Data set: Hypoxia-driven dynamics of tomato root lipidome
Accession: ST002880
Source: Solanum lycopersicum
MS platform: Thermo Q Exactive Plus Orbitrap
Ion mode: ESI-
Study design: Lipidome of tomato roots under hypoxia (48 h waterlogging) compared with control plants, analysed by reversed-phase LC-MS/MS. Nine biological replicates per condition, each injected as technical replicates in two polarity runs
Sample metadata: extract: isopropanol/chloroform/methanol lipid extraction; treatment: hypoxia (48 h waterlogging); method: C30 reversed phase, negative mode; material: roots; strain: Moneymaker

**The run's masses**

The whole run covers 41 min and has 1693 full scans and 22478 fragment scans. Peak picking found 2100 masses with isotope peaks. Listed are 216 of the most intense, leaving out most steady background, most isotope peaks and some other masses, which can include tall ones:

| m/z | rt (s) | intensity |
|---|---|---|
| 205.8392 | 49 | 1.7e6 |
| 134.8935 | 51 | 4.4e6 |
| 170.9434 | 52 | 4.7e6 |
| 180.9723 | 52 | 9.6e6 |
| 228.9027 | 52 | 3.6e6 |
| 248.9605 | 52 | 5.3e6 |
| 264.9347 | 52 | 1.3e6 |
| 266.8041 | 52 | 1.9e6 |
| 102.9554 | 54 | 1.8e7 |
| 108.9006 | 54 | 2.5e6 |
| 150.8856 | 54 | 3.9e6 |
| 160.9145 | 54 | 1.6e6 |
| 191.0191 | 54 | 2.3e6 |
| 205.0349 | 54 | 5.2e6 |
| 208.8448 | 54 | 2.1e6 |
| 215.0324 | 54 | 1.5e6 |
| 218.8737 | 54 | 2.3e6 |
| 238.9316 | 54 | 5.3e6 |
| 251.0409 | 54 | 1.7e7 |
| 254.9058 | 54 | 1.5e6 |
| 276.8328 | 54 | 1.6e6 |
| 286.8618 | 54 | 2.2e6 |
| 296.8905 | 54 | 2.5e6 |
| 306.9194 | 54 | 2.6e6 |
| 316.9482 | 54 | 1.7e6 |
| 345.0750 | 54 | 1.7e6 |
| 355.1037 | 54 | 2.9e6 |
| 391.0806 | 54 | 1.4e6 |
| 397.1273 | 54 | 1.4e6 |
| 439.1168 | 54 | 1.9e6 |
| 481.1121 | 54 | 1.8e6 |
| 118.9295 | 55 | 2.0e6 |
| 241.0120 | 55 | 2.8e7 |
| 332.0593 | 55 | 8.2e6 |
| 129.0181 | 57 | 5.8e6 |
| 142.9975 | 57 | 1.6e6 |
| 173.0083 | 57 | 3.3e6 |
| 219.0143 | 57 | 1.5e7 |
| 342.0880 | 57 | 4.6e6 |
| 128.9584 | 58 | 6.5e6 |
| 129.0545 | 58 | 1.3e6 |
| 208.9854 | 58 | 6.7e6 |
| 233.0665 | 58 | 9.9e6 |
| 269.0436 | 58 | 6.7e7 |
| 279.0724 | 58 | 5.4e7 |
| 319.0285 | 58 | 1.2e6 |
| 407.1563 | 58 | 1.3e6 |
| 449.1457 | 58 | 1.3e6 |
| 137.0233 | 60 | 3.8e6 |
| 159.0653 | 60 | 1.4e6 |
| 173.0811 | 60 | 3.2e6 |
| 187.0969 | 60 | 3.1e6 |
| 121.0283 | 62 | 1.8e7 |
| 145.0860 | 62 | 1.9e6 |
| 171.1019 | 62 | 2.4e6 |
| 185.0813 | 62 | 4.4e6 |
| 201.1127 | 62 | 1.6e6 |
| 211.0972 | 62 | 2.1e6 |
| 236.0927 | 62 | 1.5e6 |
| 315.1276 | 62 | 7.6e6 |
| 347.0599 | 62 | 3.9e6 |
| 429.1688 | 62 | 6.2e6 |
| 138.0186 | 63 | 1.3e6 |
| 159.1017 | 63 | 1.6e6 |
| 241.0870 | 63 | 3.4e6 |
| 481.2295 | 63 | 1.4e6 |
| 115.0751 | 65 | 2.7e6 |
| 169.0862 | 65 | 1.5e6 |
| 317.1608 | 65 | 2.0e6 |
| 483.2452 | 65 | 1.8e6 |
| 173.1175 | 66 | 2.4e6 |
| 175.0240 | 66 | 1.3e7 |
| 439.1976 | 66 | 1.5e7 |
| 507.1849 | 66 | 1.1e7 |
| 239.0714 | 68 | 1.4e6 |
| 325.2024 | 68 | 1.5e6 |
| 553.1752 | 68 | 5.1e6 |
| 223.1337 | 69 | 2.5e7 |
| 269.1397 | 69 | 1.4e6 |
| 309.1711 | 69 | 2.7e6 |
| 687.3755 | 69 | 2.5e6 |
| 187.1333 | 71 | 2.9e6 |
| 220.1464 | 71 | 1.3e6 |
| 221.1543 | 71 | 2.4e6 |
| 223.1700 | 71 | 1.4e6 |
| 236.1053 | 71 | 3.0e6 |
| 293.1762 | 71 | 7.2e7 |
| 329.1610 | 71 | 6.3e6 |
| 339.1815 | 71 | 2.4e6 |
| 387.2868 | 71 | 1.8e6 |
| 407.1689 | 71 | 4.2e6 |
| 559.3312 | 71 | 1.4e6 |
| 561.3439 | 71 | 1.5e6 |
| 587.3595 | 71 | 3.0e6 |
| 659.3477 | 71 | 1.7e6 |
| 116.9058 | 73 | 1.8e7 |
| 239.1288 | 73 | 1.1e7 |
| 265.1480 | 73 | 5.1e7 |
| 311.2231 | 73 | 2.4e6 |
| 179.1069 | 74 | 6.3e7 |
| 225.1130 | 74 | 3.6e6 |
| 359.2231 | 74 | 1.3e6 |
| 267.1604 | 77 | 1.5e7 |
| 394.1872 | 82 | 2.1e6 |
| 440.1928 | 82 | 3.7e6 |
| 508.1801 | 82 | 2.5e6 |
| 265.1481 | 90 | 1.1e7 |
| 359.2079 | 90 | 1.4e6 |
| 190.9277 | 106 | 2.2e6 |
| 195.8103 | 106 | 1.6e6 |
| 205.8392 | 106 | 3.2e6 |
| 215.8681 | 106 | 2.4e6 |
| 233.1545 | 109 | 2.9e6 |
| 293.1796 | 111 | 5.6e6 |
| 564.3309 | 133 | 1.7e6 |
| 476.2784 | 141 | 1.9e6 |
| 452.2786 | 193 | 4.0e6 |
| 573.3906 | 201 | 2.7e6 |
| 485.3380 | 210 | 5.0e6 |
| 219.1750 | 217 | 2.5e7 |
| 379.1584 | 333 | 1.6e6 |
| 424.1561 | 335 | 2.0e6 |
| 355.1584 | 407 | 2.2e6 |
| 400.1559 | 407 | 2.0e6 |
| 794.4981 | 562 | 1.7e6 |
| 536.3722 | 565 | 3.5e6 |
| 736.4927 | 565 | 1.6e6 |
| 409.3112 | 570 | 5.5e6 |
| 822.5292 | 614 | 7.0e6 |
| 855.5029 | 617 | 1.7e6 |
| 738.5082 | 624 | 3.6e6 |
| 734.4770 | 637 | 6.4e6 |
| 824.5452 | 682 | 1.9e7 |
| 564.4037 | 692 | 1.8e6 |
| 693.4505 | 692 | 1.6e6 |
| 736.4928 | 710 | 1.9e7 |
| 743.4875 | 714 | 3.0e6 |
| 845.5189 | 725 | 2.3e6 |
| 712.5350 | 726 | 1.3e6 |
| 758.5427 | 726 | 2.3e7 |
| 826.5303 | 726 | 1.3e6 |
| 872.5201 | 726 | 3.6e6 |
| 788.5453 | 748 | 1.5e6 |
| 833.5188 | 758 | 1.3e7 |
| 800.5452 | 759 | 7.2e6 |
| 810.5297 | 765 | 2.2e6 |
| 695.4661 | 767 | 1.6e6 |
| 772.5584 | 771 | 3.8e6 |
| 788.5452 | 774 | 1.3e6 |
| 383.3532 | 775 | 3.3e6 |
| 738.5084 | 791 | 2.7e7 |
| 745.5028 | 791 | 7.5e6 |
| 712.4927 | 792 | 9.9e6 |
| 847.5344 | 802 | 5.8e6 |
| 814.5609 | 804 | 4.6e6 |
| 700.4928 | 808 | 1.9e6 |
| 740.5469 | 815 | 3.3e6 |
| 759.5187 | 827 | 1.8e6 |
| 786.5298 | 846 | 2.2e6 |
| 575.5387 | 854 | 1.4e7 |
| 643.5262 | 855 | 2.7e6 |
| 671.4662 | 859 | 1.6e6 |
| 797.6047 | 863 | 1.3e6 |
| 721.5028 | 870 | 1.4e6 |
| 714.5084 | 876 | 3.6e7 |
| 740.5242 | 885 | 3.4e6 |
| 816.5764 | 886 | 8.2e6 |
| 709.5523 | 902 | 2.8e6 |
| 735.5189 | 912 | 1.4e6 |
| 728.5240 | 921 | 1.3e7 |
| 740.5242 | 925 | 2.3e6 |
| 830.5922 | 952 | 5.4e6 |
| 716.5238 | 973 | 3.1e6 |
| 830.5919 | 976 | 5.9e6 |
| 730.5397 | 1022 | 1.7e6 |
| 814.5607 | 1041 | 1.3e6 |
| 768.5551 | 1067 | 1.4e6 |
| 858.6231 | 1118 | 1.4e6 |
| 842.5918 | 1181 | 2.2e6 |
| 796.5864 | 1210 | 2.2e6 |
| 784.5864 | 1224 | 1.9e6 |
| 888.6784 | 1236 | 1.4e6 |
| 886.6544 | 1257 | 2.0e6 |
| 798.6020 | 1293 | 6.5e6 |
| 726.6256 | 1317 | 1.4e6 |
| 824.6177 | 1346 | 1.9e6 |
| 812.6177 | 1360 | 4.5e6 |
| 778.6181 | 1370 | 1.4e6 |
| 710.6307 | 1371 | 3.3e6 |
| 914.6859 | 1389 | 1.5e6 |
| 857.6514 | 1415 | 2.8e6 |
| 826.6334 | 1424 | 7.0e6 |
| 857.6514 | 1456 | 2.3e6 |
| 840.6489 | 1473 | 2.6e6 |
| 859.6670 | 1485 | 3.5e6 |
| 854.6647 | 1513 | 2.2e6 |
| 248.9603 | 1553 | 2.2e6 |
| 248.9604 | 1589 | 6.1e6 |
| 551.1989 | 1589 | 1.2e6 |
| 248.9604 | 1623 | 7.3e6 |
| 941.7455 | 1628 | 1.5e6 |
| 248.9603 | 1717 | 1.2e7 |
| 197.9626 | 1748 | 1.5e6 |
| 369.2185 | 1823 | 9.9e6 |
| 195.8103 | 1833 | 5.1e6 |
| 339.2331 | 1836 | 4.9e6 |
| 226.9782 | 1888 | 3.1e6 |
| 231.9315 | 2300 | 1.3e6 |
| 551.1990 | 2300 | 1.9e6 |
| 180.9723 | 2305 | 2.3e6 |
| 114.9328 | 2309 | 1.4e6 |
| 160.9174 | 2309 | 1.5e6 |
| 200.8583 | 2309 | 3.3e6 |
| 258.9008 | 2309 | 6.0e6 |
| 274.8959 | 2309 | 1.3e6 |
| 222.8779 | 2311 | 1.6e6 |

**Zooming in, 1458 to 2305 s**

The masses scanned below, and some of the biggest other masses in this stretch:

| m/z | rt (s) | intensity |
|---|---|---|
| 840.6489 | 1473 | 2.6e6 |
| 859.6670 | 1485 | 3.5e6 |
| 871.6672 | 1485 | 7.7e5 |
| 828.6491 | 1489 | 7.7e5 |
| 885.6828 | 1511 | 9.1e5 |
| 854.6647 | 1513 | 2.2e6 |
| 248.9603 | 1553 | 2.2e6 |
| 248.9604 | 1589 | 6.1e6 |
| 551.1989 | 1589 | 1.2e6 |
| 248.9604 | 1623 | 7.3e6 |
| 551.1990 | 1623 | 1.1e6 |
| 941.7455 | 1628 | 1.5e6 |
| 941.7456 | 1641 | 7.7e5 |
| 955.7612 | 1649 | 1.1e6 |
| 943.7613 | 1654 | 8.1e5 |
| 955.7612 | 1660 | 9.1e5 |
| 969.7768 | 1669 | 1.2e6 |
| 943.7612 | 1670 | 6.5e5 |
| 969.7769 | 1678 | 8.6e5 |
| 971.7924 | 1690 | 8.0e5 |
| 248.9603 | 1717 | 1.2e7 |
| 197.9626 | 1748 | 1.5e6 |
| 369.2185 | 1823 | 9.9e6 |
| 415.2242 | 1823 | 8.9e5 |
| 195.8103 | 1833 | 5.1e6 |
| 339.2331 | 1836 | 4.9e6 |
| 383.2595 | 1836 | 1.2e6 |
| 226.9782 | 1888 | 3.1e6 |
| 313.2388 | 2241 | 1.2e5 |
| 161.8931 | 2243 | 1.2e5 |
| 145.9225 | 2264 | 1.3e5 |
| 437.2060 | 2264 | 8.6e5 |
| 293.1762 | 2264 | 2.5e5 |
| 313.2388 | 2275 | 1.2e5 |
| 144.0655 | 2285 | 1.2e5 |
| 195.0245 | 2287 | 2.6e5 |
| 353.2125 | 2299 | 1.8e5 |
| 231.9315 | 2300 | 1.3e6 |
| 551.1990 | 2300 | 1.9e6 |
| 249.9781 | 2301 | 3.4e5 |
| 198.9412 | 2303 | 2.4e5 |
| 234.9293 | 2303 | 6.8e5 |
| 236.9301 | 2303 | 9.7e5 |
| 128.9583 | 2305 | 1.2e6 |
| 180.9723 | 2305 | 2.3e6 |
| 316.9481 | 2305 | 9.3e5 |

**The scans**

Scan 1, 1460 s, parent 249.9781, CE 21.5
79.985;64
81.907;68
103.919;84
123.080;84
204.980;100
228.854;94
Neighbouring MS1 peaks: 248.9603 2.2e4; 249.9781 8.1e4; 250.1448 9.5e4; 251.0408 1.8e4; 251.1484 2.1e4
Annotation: Likely inorganic or metal-containing ion. The spectrum may be mixed.

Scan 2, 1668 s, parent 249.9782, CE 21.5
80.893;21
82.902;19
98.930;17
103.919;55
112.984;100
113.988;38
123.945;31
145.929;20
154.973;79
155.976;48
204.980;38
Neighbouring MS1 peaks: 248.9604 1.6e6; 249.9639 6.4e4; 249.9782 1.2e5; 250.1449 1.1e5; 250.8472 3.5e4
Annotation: Likely inorganic or metal-containing ion. The spectrum may be mixed.

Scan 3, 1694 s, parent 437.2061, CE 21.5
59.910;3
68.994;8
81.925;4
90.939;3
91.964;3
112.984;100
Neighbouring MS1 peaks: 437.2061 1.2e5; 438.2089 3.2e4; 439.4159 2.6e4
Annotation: Tentative composition C23H30N2NaO5-. Another ion of the same compound would help confirm this.

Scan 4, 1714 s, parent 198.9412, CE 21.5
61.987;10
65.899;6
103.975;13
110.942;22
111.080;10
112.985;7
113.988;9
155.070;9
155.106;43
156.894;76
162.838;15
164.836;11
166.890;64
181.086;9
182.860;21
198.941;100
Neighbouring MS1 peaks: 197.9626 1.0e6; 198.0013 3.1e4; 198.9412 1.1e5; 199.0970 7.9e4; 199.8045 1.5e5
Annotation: Likely inorganic or metal-containing ion. The spectrum may be mixed.

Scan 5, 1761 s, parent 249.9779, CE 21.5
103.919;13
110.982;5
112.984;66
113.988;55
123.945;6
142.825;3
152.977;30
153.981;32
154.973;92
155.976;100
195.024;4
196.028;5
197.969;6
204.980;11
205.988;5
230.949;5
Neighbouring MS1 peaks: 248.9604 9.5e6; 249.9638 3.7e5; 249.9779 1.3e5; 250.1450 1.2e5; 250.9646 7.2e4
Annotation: Likely inorganic or metal-containing ion. The spectrum may be mixed.

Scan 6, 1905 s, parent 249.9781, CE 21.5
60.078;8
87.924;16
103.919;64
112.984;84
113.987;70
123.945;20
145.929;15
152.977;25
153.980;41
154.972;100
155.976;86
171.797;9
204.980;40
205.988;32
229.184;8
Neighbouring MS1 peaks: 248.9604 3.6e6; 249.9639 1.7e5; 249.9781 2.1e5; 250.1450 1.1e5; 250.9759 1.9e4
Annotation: Likely inorganic or metal-containing ion. The spectrum may be mixed.

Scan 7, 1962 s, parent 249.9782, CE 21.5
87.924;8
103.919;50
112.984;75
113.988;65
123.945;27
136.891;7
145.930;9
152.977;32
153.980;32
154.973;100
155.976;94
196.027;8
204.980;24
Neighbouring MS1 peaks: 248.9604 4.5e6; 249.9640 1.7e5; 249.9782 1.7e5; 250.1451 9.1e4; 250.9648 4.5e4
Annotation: Likely inorganic or metal-containing ion. The spectrum may be mixed.

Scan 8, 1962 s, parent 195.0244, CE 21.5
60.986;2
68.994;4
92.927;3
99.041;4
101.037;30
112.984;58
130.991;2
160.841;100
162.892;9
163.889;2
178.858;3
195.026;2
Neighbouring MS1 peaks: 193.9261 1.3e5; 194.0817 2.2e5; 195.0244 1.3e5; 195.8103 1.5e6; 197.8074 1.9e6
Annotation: Likely inorganic or metal-containing ion. The spectrum may be mixed.

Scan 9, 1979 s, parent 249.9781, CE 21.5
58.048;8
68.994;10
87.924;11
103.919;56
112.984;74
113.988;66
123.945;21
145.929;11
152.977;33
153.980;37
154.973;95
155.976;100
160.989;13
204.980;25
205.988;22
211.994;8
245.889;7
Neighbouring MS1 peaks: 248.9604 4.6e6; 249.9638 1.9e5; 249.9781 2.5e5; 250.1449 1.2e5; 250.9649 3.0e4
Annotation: Likely inorganic or metal-containing ion. The spectrum may be mixed.

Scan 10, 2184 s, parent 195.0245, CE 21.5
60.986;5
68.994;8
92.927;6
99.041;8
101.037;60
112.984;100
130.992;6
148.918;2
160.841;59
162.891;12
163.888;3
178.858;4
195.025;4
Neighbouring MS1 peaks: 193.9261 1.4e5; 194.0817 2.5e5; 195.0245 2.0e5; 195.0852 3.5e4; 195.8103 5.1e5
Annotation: Likely inorganic or metal-containing ion.

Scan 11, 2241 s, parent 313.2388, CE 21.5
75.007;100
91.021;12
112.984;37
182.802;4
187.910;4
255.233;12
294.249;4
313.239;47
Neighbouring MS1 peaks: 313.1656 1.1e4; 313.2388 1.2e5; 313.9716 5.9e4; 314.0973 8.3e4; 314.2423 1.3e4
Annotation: C18H33O4-; most likely C18H34O4 as [M-H]-. No structure assigned. Some main peaks are unassigned, so the spectrum may be mixed.

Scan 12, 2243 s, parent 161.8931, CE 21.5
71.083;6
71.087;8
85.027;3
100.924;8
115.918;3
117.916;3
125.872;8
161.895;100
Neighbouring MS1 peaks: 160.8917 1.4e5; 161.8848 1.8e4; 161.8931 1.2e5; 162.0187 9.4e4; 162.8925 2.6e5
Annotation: Likely inorganic or metal-containing ion. This scan alone may not settle the call.

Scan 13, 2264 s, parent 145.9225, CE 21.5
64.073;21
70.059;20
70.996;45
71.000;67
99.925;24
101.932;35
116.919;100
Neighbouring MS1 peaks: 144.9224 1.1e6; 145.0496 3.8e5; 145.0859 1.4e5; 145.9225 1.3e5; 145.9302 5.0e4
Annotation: Likely inorganic or metal-containing ion. This scan alone may not settle the call.

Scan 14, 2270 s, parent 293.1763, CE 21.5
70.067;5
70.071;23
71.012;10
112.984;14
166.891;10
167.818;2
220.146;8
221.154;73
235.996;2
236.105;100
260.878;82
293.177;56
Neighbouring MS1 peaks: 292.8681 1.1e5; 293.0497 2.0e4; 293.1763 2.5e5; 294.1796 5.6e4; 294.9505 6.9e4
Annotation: Tentative composition C17H25O4-. The call may need more than this one scan.
Assigned peaks:
- 221.154: C14H21O2- (C3H4O2 lost)
- 236.105: C13H16O4-•
- 293.177: C17H25O4- (precursor)

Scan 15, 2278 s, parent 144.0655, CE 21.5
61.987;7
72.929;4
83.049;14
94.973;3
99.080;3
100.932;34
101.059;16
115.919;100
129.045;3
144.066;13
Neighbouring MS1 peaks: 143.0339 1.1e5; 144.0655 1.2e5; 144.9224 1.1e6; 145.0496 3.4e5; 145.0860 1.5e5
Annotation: Likely inorganic or metal-containing ion.

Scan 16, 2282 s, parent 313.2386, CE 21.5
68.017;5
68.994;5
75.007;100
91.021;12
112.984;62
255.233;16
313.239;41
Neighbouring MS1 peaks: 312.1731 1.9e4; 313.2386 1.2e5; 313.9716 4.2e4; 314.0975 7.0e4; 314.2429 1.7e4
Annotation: C18H33O4-; most likely C18H34O4 as [M-H]-. No structure assigned.

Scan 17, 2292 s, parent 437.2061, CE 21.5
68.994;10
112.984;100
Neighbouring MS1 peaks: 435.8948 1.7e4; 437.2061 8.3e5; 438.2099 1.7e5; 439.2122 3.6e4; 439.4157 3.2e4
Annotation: Tentative composition C23H30N2NaO5-. Another ion of the same compound would help confirm this.

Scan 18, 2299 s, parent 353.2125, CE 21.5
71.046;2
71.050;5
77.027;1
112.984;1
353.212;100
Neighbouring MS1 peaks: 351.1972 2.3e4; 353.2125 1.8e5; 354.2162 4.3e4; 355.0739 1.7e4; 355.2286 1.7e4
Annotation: Tentative composition C23H29O3-.
Assigned peaks:
- 71.050: C4H7O-
- 353.212: C23H29O3- (precursor)

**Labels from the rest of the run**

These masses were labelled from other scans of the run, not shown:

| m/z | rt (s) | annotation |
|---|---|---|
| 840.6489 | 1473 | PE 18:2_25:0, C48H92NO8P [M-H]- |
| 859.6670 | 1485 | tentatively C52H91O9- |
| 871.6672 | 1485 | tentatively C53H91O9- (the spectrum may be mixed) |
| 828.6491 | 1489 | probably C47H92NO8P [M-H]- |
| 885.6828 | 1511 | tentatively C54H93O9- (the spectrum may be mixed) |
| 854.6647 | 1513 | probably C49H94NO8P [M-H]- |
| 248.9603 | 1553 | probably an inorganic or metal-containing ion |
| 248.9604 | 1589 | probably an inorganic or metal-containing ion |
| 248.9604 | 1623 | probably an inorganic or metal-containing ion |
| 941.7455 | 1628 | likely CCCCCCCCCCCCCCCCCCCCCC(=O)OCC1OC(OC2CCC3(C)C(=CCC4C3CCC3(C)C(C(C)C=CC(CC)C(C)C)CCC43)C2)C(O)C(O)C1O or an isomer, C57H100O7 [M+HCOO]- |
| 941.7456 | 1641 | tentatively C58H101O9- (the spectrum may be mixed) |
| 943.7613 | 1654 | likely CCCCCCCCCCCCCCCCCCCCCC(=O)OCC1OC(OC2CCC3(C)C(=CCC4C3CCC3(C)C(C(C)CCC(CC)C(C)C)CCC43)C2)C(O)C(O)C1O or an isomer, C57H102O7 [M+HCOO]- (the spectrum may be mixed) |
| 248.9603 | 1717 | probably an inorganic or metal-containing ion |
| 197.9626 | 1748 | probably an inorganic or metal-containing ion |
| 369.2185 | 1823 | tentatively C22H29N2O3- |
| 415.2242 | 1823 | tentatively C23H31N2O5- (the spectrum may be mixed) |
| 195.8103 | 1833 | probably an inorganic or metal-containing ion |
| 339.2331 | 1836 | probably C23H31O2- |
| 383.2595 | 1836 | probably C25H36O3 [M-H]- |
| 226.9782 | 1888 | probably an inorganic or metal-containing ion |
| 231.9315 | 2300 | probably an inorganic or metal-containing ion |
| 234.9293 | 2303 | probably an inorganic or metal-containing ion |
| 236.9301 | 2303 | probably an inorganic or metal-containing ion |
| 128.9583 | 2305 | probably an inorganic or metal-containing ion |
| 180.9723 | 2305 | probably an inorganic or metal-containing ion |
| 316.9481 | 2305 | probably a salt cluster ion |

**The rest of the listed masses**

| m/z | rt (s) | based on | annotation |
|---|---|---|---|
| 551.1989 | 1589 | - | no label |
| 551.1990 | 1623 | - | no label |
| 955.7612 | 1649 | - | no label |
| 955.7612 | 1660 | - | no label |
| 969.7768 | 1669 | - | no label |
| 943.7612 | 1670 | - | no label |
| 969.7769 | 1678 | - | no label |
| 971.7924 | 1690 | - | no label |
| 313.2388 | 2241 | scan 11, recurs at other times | probably C18H34O4 [M-H]- (the spectrum may be mixed) (perhaps background, or a peak's tail) |
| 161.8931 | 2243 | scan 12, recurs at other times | probably an inorganic or metal-containing ion (perhaps background, or a peak's tail) |
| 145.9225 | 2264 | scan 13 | probably an inorganic or metal-containing ion |
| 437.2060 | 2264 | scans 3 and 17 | tentatively C23H30N2NaO5- |
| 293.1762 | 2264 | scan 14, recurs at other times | tentatively C17H25O4- (perhaps background, or a peak's tail) |
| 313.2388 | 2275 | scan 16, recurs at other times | probably C18H34O4 [M-H]- (perhaps background, or a peak's tail) |
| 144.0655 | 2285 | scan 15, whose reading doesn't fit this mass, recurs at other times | no label (perhaps background, or a peak's tail) |
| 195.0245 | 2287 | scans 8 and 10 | probably an inorganic or metal-containing ion |
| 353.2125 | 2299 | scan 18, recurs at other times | tentatively C23H29O3- (perhaps background, or a peak's tail) |
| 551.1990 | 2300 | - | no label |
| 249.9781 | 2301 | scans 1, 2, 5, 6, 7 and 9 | probably an inorganic or metal-containing ion |
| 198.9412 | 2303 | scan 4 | probably an inorganic or metal-containing ion |